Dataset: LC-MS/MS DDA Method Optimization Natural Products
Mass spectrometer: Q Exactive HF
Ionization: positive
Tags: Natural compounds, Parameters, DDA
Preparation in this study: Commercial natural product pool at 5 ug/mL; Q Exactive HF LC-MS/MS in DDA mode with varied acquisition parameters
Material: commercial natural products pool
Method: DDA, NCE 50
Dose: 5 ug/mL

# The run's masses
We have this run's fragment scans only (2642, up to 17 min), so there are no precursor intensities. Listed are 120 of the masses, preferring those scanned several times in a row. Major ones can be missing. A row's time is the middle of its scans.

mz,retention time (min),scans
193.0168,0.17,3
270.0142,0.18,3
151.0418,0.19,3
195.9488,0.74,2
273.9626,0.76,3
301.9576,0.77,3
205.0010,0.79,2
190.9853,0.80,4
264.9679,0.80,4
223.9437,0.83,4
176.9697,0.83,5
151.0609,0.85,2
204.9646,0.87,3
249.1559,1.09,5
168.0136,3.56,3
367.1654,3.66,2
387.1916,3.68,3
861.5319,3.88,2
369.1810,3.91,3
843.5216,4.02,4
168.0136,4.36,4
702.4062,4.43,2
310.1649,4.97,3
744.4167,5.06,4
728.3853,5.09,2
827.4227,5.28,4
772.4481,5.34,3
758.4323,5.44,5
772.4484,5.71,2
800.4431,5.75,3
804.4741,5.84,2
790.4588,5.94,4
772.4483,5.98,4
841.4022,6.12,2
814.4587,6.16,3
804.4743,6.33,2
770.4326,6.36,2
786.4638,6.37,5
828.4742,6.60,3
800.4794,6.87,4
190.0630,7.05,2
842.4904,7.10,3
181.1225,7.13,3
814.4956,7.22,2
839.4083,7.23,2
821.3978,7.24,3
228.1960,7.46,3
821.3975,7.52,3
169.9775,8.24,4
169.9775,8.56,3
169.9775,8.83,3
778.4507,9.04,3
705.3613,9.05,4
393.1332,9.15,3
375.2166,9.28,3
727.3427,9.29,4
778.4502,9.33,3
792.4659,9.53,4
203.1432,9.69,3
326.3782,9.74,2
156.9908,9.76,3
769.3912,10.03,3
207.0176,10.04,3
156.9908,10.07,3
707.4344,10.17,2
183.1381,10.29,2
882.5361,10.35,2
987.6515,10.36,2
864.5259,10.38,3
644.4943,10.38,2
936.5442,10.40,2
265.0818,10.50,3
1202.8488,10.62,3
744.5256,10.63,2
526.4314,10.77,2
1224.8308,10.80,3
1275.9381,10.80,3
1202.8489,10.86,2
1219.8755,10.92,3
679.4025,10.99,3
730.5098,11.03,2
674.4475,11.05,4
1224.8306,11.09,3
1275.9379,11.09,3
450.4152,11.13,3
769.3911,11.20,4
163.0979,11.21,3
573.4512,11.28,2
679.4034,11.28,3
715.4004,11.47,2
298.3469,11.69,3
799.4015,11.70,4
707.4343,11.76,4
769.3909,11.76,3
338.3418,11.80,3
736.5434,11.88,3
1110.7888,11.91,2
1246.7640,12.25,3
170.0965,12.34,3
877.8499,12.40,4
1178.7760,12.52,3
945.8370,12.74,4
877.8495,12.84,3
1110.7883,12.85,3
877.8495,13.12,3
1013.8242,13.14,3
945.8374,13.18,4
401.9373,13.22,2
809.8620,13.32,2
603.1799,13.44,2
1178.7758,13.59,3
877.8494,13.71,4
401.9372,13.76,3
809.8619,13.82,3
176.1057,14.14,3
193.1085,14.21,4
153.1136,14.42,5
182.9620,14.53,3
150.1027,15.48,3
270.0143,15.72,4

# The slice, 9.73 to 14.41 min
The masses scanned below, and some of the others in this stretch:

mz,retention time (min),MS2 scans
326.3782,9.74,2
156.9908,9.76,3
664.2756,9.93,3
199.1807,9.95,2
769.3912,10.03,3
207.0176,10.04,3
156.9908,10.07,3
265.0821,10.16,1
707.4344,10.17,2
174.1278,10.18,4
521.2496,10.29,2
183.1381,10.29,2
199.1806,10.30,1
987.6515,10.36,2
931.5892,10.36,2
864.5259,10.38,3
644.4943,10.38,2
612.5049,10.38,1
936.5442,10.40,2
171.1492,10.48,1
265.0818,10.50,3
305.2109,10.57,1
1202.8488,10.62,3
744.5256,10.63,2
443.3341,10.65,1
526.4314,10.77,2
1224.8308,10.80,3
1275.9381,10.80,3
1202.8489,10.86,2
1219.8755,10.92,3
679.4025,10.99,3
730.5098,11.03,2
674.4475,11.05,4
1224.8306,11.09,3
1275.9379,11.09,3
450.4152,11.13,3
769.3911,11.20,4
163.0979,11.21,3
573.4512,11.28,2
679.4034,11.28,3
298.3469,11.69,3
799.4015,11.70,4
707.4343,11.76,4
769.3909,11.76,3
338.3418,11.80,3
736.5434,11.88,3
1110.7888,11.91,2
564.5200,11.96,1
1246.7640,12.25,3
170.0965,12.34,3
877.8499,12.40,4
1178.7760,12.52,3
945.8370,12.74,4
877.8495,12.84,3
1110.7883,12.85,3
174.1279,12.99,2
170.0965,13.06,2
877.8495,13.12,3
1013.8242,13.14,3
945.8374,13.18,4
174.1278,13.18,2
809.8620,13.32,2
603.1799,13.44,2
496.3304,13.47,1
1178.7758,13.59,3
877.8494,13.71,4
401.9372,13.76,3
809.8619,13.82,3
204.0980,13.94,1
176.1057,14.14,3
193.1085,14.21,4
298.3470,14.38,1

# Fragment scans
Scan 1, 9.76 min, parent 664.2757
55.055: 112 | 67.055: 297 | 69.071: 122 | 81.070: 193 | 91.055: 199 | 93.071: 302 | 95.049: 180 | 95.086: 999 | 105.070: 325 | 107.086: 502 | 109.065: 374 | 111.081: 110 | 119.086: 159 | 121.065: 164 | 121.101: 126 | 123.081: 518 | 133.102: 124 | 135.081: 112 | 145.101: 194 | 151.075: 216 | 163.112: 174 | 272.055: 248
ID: Ion formula C36H42NO11+; adduct and structure open. (p = 0.93).
Peak formulas, by exact mass:
55.055 = C4H7+
67.055 = C5H7+
69.071 = C5H9+
81.070 = C6H9+
91.055 = C7H7+
93.071 = C7H9+
95.049 = C6H7O+
95.086 = C7H11+
105.070 = C8H9+
107.086 = C8H11+
109.065 = C7H9O+
111.081 = C7H11O+
119.086 = C9H11+
121.065 = C8H9O+
121.101 = C9H13+
123.081 = C8H11O+
133.102 = C10H13+
135.081 = C9H11O+
145.101 = C11H13+
151.075 = C9H11O2+
163.112 = C11H15O+
272.055 = C14H10NO5+

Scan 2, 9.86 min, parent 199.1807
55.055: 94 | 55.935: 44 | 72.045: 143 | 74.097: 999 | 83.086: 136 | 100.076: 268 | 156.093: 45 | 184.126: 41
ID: C11H23N2O+; most likely C11H22N2O as [M+H]+. No structure assigned. (p = 0.95).
Chance of each structure for C11H22N2O [M+H]+:
3-cyclohexyl-1,1-diethylurea, CCN(CC)C(=O)NC1CCCCC1 20%
something else 80%
Peak formulas, by exact mass:
55.055 = C4H7+
72.045 = C3H6NO+
74.097 = C4H12N+
83.086 = C6H11+
100.076 = C5H10NO+

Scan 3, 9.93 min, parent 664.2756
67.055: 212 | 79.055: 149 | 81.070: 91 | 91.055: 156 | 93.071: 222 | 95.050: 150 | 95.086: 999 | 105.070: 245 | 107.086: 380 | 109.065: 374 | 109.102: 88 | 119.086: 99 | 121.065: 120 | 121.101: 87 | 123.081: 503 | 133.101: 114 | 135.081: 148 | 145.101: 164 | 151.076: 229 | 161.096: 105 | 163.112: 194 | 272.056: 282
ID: Ion formula C36H42NO11+; adduct and structure open. (p = 0.93).
Peak formulas, by exact mass:
67.055 = C5H7+
79.055 = C6H7+
81.070 = C6H9+
91.055 = C7H7+
93.071 = C7H9+
95.050 = C6H7O+
95.086 = C7H11+
105.070 = C8H9+
107.086 = C8H11+
109.065 = C7H9O+
109.102 = C8H13+
119.086 = C9H11+
121.065 = C8H9O+
121.101 = C9H13+
123.081 = C8H11O+
133.101 = C10H13+
135.081 = C9H11O+
145.101 = C11H13+
151.076 = C9H11O2+
161.096 = C11H13O+
163.112 = C11H15O+
272.056 = C14H10NO5+

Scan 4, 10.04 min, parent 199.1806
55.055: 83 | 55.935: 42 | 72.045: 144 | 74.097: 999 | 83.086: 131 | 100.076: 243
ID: C11H23N2O+; most likely C11H22N2O as [M+H]+. No structure assigned. (p = 0.96). Class: Organic carbonic acids and derivatives.
Chance of each structure for C11H22N2O [M+H]+:
3-cyclohexyl-1,1-diethylurea, CCN(CC)C(=O)NC1CCCCC1 20%
something else 80%
Peak formulas, by exact mass:
55.055 = C4H7+
72.045 = C3H6NO+
74.097 = C4H12N+
83.086 = C6H11+
100.076 = C5H10NO+

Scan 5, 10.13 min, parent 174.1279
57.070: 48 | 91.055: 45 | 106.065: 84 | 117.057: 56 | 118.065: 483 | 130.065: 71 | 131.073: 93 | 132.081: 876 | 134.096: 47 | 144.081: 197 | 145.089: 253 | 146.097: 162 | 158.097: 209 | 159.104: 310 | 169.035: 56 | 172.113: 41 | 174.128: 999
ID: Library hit: 2,2,4-Trimethyl-1,2-dihydroquinoline; C12H15N; [M+H]+; CC1=CC(C)(C)Nc2ccccc21.
Peak formulas, by exact mass:
57.070 = C4H9+
91.055 = C7H7+
106.065 = C7H8N+
118.065 = C8H8N+
130.065 = C9H8N+
131.073 = C9H9N+•
132.081 = C9H10N+
144.081 = C10H10N+
145.089 = C10H11N+•
146.097 = C10H12N+
158.097 = C11H12N+
159.104 = C11H13N+•
174.128 = C12H16N+ precursor

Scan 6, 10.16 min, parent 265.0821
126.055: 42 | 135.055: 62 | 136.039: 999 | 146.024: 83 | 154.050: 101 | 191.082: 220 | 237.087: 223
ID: Ion formula C12H13N2O5+; adduct and structure open. Possibly formed in the source. (p = 0.99).
Peak formulas, by exact mass:
126.055 = C6H8NO2+
135.055 = C7H7N2O+
136.039 = C7H6NO2+
154.050 = C7H8NO3+
191.082 = C10H11N2O2+
237.087 = C11H13N2O4+

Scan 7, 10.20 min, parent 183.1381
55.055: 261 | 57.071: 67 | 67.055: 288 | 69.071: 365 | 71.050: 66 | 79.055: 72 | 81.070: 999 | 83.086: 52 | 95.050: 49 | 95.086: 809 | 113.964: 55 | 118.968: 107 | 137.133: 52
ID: Ion formula C11H19O2+; adduct and structure open. (p = 1.00).
Peak formulas, by exact mass:
55.055 = C4H7+
57.071 = C4H9+
67.055 = C5H7+
69.071 = C5H9+
71.050 = C4H7O+
79.055 = C6H7+
81.070 = C6H9+
83.086 = C6H11+
95.050 = C6H7O+
95.086 = C7H11+
137.133 = C10H17+

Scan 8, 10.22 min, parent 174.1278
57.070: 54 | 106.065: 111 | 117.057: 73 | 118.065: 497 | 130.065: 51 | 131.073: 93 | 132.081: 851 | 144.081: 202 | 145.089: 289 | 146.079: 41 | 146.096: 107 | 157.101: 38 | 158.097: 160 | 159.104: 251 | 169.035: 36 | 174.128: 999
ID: [M+H]+ of 2,2,4-Trimethyl-1,2-dihydroquinoline (C12H15N); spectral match. CC1(C)C=C(C)c2ccccc2N1.
Peak formulas, by exact mass:
57.070 = C4H9+
106.065 = C7H8N+
118.065 = C8H8N+
130.065 = C9H8N+
131.073 = C9H9N+•
132.081 = C9H10N+
144.081 = C10H10N+
145.089 = C10H11N+•
146.096 = C10H12N+
157.101 = C12H13+
158.097 = C11H12N+
159.104 = C11H13N+•
174.128 = C12H16N+ precursor

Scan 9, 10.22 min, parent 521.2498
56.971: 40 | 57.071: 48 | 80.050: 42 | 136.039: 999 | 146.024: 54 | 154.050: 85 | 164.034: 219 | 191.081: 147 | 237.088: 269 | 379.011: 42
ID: C26H36N2O9, [M+H]+: Antimycin A3 or an isomer (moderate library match). CCCCC1C(=O)OC(C)C(NC(=O)c2cccc(NC=O)c2O)C(=O)OC(C)C1OC(=O)CC(C)C.
Peak formulas, by exact mass:
57.071 = C4H9+
136.039 = C7H6NO2+
164.034 = C8H6NO3+
191.081 = C10H11N2O2+
237.088 = C11H13N2O4+

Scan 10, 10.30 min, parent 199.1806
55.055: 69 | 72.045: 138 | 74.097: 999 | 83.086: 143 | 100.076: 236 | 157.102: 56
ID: C11H23N2O+; most likely C11H22N2O as [M+H]+. No structure assigned. (p = 0.95).
Chance of each structure for C11H22N2O [M+H]+:
3-cyclohexyl-1,1-diethylurea, CCN(CC)C(=O)NC1CCCCC1 20%
something else 80%
Peak formulas, by exact mass:
55.055 = C4H7+
72.045 = C3H6NO+
74.097 = C4H12N+
83.086 = C6H11+
100.076 = C5H10NO+

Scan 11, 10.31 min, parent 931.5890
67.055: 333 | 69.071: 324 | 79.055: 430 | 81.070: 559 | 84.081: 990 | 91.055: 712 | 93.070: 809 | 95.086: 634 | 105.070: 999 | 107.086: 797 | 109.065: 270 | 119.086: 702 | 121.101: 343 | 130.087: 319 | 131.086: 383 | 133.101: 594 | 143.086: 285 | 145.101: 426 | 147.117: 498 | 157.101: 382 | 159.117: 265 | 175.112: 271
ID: Likely Rapamycin, COC1CC2CCC(C)C(O)(O2)C(=O)C(=O)N2CCCCC2C(=O)OC(C(C)CC2CCC(O)C(OC)C2)CC(=O)C(C)C=C(C)C(O)C(OC)C(=O)C(C)CC(C)C=CC=CC=C1C (C51H79NO13, [M+NH4]+). (p = 0.77).
Chance of each structure for C51H79NO13 [M+NH4]+:
Rapamycin, COC1CC2CCC(C)C(O)(O2)C(=O)C(=O)N2CCCCC2C(=O)OC(C(C)CC2CCC(O)C(OC)C2)CC(=O)C(C)C=C(C)C(O)C(OC)C(=O)C(C)CC(C)C=CC=CC=C1C 77%
Seco Rapamycin, COC(CC1CCC(C)C(O)(C(=O)C(=O)N2CCCCC2C(=O)O)O1)C(C)=CC=CC=CC(C)CC(C)C(=O)C(OC)C(O)C(C)=CC(C)C(=O)C=CC(C)CC1CCC(O)C(OC)C1 4%
something else 19%
Peak formulas, by exact mass:
67.055 = C5H7+
69.071 = C5H9+
79.055 = C6H7+
81.070 = C6H9+
84.081 = C5H10N+ tetrahydropyridinium (piperidine type)
91.055 = C7H7+
93.070 = C7H9+
95.086 = C7H11+
105.070 = C8H9+
107.086 = C8H11+
109.065 = C7H9O+
119.086 = C9H11+
121.101 = C9H13+
130.087 = C6H12NO2+
131.086 = C10H11+
133.101 = C10H13+
143.086 = C11H11+
145.101 = C11H13+
147.117 = C11H15+
157.101 = C12H13+
159.117 = C12H15+
175.112 = C12H15O+

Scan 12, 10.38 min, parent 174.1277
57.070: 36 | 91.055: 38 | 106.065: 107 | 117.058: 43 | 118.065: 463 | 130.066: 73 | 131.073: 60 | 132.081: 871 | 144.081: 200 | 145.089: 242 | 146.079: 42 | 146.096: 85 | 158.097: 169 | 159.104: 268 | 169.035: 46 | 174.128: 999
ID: C12H15N, seen as [M+H]+. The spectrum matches 2,2,4-Trimethyl-1,2-dihydroquinoline, CC1=CC(C)(C)Nc2ccccc21 (MSI level 2).
Peak formulas, by exact mass:
57.070 = C4H9+
91.055 = C7H7+
106.065 = C7H8N+
118.065 = C8H8N+
130.066 = C9H8N+
132.081 = C9H10N+
144.081 = C10H10N+
145.089 = C10H11N+•
146.096 = C10H12N+
158.097 = C11H12N+
159.104 = C11H13N+•
174.128 = C12H16N+ precursor

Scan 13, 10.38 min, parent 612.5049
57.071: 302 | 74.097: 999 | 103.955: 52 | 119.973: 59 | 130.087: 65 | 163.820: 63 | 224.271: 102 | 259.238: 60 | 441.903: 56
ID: By mass alone: 130.087 C6H12NO2+, 74.097 C4H12N+. No confident formula. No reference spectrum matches.

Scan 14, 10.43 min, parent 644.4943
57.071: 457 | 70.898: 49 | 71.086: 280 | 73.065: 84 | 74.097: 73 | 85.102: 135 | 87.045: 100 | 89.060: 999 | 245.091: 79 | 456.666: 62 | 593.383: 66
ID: C32H70NO11+; most likely C32H66O11 as [M+NH4]+. No structure assigned. (p = 0.95).
Chance of each structure for C32H66O11 [M+NH4]+:
CCCCCCCCCCCCOCCOCCOCCOCCOCCOCCOCCOCCOCCOCCO 46%
something else 54%
Peak formulas, by exact mass:
57.071 = C4H9+
71.086 = C5H11+
73.065 = C4H9O+
85.102 = C6H13+
87.045 = C4H7O2+
89.060 = C4H9O2+

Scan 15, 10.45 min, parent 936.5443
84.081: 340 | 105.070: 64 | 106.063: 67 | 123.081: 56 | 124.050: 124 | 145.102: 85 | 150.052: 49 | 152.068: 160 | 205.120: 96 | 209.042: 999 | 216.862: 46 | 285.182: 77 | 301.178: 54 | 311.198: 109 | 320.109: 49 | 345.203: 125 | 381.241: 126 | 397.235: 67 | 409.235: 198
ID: Appears at about the same time as scan 11, and the two masses fit one molecule, C51H79NO13, as [M+NH4]+ there and [M+Na]+ here. Rapamycin, COC1CC2CCC(C)C(O)(O2)C(=O)C(=O)N2CCCCC2C(=O)OC(C(C)CC2CCC(O)C(OC)C2)CC(=O)C(C)C=C(C)C(O)C(OC)C(=O)C(C)CC(C)C=CC=CC=C1C or a close isomer (C51H79NO13, [M+Na]+). (p = 1.00).
Chance of each structure for C51H79NO13 [M+Na]+:
Rapamycin, COC1CC2CCC(C)C(O)(O2)C(=O)C(=O)N2CCCCC2C(=O)OC(C(C)CC2CCC(O)C(OC)C2)CC(=O)C(C)C=C(C)C(O)C(OC)C(=O)C(C)CC(C)C=CC=CC=C1C 16%
COC1CC2CCC(C)C(O)(O2)C(=O)C(=O)N2CCCCC2C(=O)OC(C(C)CC2CCC(O)C(OC)C2)CC(=O)C(C)C=C(C)C(OC)C(O)C(=O)C(C)CC(C)C=CC=CC=C1C 3%
something else 81%
Peak formulas, by exact mass:
84.081 = C5H10N+
105.070 = C8H9+
106.063 = C5H9NNa+
123.081 = C8H11O+
145.102 = C11H13+
150.052 = C6H9NNaO2+
152.068 = C6H11NNaO2+
205.120 = C11H18NaO2+
209.042 = C8H10NaO5+
285.182 = C17H26NaO2+
301.178 = C17H26NaO3+
311.198 = C19H28NaO2+
345.203 = C19H30NaO4+
381.241 = C23H34NaO3+
397.235 = C23H34NaO4+
409.235 = C24H34NaO4+

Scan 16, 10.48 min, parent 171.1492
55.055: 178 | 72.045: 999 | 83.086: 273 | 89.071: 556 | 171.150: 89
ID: Ion formula C9H19N2O+; adduct and structure open. (p = 1.00).
Peak formulas, by exact mass:
55.055 = C4H7+
72.045 = C3H6NO+
83.086 = C6H11+
89.071 = C3H9N2O+
171.150 = C9H19N2O+ precursor

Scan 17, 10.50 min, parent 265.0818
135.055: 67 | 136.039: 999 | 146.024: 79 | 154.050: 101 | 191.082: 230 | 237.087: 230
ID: Ion formula C12H13N2O5+; adduct and structure open. (p = 0.99).
Chance of each structure:
CC1OC(=O)C1NC(=O)c1cccc(NC=O)c1O as [M+H]+ (in silico) 7%
Streptomyceamide B, CC1OC(=O)c2cccc(NC=O)c2OC(=O)C1N as [M+H]+ 7%
N-(3-formamido-2-hydroxybenzoyl)-l-threonine, CC(O)C(NC(=O)c1cccc(NC=O)c1O)C(=O)O as [M+H-H2O]+ 6%
CC1OC(c2cccc(NC=O)c2O)=NC1C(=O)O as [M+H]+ (in silico) 6%
something else 74%
Peak formulas, by exact mass:
135.055 = C7H7N2O+
136.039 = C7H6NO2+
154.050 = C7H8NO3+
191.082 = C10H11N2O2+
237.087 = C11H13N2O4+

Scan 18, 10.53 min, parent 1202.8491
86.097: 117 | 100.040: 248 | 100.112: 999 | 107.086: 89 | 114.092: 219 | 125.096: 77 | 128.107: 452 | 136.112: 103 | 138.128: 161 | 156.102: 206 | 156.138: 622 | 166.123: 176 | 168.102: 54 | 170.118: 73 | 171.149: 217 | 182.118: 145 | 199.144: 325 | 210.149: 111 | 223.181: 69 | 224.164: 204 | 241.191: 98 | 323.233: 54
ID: Ion formula C62H112N11O12+; adduct and structure open. (p = 1.00).
Peak formulas, by exact mass:
86.097 = C5H12N+
100.040 = C4H6NO2+
100.112 = C6H14N+
107.086 = C8H11+
114.092 = C6H12NO+
125.096 = C8H13O+
128.107 = C7H14NO+
136.112 = C9H14N+
138.128 = C9H16N+
156.102 = C8H14NO2+
156.138 = C9H18NO+
166.123 = C10H16NO+
168.102 = C9H14NO2+
170.118 = C9H16NO2+
171.149 = C9H19N2O+
182.118 = C10H16NO2+
199.144 = C10H19N2O2+
210.149 = C12H20NO2+
223.181 = C13H23N2O+
224.164 = C13H22NO2+
241.191 = C13H25N2O2+
323.233 = C18H31N2O3+

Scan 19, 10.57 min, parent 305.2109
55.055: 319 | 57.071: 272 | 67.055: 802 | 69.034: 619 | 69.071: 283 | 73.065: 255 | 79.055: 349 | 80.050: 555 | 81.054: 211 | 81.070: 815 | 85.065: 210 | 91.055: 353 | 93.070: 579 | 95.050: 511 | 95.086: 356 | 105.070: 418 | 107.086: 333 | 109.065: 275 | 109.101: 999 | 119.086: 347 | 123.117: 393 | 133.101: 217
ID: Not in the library, but it fragments like 7-ethenyl-1,4a,7-trimethyl-6-oxo-2,3,4,8,8a,9,10,10a-octahydrophenanthrene-1-carboxylic acid (C=CC1(C)CC2CCC3C(C)(C(=O)O)CCCC3(C)C2=CC1=O) offset by -12.0000 = -C. 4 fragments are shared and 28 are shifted. That gives C19H28O3 ([M+H]+). The formula is firmer than the structure.
Peak formulas, by exact mass:
55.055 = C4H7+
57.071 = C4H9+
67.055 = C5H7+
69.034 = C4H5O+
69.071 = C5H9+
79.055 = C6H7+
81.070 = C6H9+
91.055 = C7H7+
93.070 = C7H9+
95.050 = C6H7O+
95.086 = C7H11+
105.070 = C8H9+
107.086 = C8H11+
109.065 = C7H9O+
109.101 = C8H13+
119.086 = C9H11+
123.117 = C9H15+
133.101 = C10H13+

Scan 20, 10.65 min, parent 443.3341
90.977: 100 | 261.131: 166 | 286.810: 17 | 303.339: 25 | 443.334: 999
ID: Best ion formula, uncertain: C23H48NaO6+. (p = 0.59). Class: Organooxygen compounds.
Chance of each structure for C23H48O6 [M+Na]+:
2-[2-[2-[2-(2-tridecoxyethoxy)ethoxy]ethoxy]ethoxy]ethanol, CCCCCCCCCCCCCOCCOCCOCCOCCOCCO 25%
something else 75%
Peak formulas, by exact mass:
261.131 = C10H22NaO6+
443.334 = C23H48NaO6+ precursor

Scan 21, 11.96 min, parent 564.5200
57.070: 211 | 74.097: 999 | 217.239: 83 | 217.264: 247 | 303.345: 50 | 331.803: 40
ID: By mass alone: 74.097 C4H12N+, 57.070 C4H9+. No confident formula. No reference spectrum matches.

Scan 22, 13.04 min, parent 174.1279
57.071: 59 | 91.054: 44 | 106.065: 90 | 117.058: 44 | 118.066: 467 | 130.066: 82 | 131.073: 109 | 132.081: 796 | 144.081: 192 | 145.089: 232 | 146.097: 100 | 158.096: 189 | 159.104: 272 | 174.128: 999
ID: Putatively 2,2,4-Trimethyl-1,2-dihydroquinoline (C12H15N, [M+H]+): CC1=CC(C)(C)Nc2ccccc21.
Peak formulas, by exact mass:
57.071 = C4H9+
91.054 = C7H7+
106.065 = C7H8N+
118.066 = C8H8N+
130.066 = C9H8N+
131.073 = C9H9N+•
132.081 = C9H10N+
144.081 = C10H10N+
145.089 = C10H11N+•
146.097 = C10H12N+
158.096 = C11H12N+
159.104 = C11H13N+•
174.128 = C12H16N+ precursor

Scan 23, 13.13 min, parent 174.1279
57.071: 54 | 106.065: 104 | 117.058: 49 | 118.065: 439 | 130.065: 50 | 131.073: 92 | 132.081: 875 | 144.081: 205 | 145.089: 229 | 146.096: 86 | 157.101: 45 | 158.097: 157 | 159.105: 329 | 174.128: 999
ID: C12H15N, seen as [M+H]+. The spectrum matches 2,2,4-Trimethyl-1,2-dihydroquinoline, CC1=CC(C)(C)Nc2ccccc21 (MSI level 2).
Peak formulas, by exact mass:
57.071 = C4H9+
106.065 = C7H8N+
118.065 = C8H8N+
130.065 = C9H8N+
131.073 = C9H9N+•
132.081 = C9H10N+
144.081 = C10H10N+
145.089 = C10H11N+•
146.096 = C10H12N+
157.101 = C12H13+
158.097 = C11H12N+
159.105 = C11H13N+•
174.128 = C12H16N+ precursor

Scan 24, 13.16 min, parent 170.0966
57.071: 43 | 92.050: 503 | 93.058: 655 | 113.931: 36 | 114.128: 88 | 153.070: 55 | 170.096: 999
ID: Ion formula C12H12N+; adduct and structure open. (p = 1.00).
Peak formulas, by exact mass:
92.050 = C6H6N+
93.058 = C6H7N+•
153.070 = C12H9+
170.096 = C12H12N+ precursor

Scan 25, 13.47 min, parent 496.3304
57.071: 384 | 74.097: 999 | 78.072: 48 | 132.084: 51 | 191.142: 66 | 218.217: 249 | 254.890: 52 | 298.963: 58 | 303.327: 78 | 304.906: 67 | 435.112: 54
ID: By mass alone: 74.097 C4H12N+, 57.071 C4H9+. No confident formula. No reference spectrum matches.

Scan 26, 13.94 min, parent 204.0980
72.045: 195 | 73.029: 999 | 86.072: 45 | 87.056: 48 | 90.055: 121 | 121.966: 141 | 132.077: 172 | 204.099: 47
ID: Best ion formula, uncertain: C7H14N3O4+. (p = 0.82).
Peak formulas, by exact mass:
72.045 = C3H6NO+
73.029 = C3H5O2+
86.072 = C3H8N3+
87.056 = C3H7N2O+
90.055 = C3H8NO2+
132.077 = C4H10N3O2+
204.099 = C7H14N3O4+ precursor

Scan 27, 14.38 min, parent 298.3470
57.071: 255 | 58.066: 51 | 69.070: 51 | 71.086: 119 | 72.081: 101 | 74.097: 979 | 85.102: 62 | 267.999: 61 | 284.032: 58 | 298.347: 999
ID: Ion formula C20H44N+; adduct and structure open. (p = 1.00).
Peak formulas, by exact mass:
57.071 = C4H9+
58.066 = C3H8N+
69.070 = C5H9+
71.086 = C5H11+
72.081 = C4H10N+
74.097 = C4H12N+
85.102 = C6H13+
298.347 = C20H44N+ precursor

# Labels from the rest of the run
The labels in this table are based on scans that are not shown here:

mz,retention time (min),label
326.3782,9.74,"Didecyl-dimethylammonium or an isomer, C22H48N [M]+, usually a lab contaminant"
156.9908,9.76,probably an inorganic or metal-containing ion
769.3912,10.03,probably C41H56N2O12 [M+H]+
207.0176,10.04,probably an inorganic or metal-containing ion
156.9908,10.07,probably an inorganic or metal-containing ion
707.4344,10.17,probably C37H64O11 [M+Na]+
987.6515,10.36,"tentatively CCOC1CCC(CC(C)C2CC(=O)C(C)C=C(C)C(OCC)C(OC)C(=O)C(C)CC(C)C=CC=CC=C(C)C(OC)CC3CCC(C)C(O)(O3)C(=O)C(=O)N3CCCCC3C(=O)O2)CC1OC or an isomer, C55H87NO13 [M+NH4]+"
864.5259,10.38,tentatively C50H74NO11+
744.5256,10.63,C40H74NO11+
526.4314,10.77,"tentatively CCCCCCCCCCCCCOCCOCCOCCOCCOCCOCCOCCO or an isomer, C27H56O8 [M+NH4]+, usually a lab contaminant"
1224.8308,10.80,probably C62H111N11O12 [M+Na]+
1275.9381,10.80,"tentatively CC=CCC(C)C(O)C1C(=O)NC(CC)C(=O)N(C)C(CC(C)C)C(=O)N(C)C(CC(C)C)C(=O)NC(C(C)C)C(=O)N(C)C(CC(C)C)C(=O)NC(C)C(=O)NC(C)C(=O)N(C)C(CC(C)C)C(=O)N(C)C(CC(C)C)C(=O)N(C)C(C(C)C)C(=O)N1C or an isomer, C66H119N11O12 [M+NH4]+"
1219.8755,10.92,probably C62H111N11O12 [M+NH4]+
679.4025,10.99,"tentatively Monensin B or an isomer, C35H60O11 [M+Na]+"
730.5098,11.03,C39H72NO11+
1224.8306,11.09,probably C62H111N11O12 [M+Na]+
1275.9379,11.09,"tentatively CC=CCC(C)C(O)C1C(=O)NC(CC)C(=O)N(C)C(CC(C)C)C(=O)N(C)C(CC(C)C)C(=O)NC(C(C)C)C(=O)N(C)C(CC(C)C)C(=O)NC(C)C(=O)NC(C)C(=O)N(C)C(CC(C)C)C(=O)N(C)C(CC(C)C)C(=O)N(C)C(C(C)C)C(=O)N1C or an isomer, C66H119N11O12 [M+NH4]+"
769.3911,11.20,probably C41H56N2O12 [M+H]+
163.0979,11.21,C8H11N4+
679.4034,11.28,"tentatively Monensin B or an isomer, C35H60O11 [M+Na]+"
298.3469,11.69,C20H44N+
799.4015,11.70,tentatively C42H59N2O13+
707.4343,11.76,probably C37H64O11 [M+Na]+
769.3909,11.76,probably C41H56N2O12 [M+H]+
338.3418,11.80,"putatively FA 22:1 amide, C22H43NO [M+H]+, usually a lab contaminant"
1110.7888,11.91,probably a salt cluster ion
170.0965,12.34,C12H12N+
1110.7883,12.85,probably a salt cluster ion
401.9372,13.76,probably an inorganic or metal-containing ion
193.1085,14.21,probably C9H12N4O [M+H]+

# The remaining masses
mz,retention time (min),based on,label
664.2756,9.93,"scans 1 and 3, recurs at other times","C36H42NO11+ (perhaps background, or a peak's tail)"
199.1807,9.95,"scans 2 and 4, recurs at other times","probably C11H22N2O [M+H]+ (perhaps background, or a peak's tail)"
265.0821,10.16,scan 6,C12H13N2O5+
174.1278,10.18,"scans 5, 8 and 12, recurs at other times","putatively 2,2,4-Trimethyl-1,2-dihydroquinoline, C12H15N [M+H]+, usually a lab contaminant (perhaps background, or a peak's tail)"
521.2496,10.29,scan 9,"tentatively Antimycin A3 or an isomer, C26H36N2O9 [M+H]+"
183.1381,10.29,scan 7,C11H19O2+
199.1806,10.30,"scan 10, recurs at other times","probably C11H22N2O [M+H]+ (perhaps background, or a peak's tail)"
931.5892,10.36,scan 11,"likely Rapamycin, C51H79NO13 [M+NH4]+"
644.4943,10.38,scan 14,"probably C32H66O11 [M+NH4]+, in a PEG-type series, so probably a contaminant"
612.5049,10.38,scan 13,not assigned
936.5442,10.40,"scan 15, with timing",probably [M+Na]+ of the molecule that gives 931.5892 (likely Rapamycin)
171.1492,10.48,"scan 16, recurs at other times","C9H19N2O+ (perhaps background, or a peak's tail)"
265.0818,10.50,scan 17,C12H13N2O5+
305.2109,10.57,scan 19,probably C19H28O3 [M+H]+
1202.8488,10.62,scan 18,C62H112N11O12+
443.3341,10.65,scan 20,tentatively C23H48NaO6+
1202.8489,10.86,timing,probably [M+H]+ of the molecule that gives 1219.8755 (C62H111N11O12)
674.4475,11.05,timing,probably [M+NH4]+ of the molecule that gives 679.4025 (tentatively Monensin B or an isomer)
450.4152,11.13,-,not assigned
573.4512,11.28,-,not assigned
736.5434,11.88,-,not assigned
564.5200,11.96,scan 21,not assigned
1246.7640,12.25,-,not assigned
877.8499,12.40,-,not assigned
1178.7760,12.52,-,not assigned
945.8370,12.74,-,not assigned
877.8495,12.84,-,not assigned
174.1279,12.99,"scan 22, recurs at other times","putatively 2,2,4-Trimethyl-1,2-dihydroquinoline, C12H15N [M+H]+, usually a lab contaminant (perhaps background, or a peak's tail)"
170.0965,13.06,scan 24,C12H12N+
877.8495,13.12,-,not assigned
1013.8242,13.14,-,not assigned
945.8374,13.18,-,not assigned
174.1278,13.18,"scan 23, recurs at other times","putatively 2,2,4-Trimethyl-1,2-dihydroquinoline, C12H15N [M+H]+, usually a lab contaminant (perhaps background, or a peak's tail)"
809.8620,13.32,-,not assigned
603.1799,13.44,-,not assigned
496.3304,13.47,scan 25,not assigned
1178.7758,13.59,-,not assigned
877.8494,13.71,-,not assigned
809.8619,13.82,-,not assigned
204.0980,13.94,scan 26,tentatively C7H14N3O4+
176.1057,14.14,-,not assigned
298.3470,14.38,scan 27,C20H44N+

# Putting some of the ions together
- At 10.36 min, 2 masses probably come from one molecule, likely Rapamycin (C51H79NO13): 931.5892 [M+NH4]+ and 936.5442 [M+Na]+.
- At 10.92 min, 2 masses probably come from one molecule, C62H111N11O12: 1219.8755 [M+NH4]+ and 1202.8489 [M+H]+.
- At 10.99 min, 2 masses probably come from one molecule, tentatively Monensin B or an isomer (C35H60O11): 679.4025 [M+Na]+ and 674.4475 [M+NH4]+.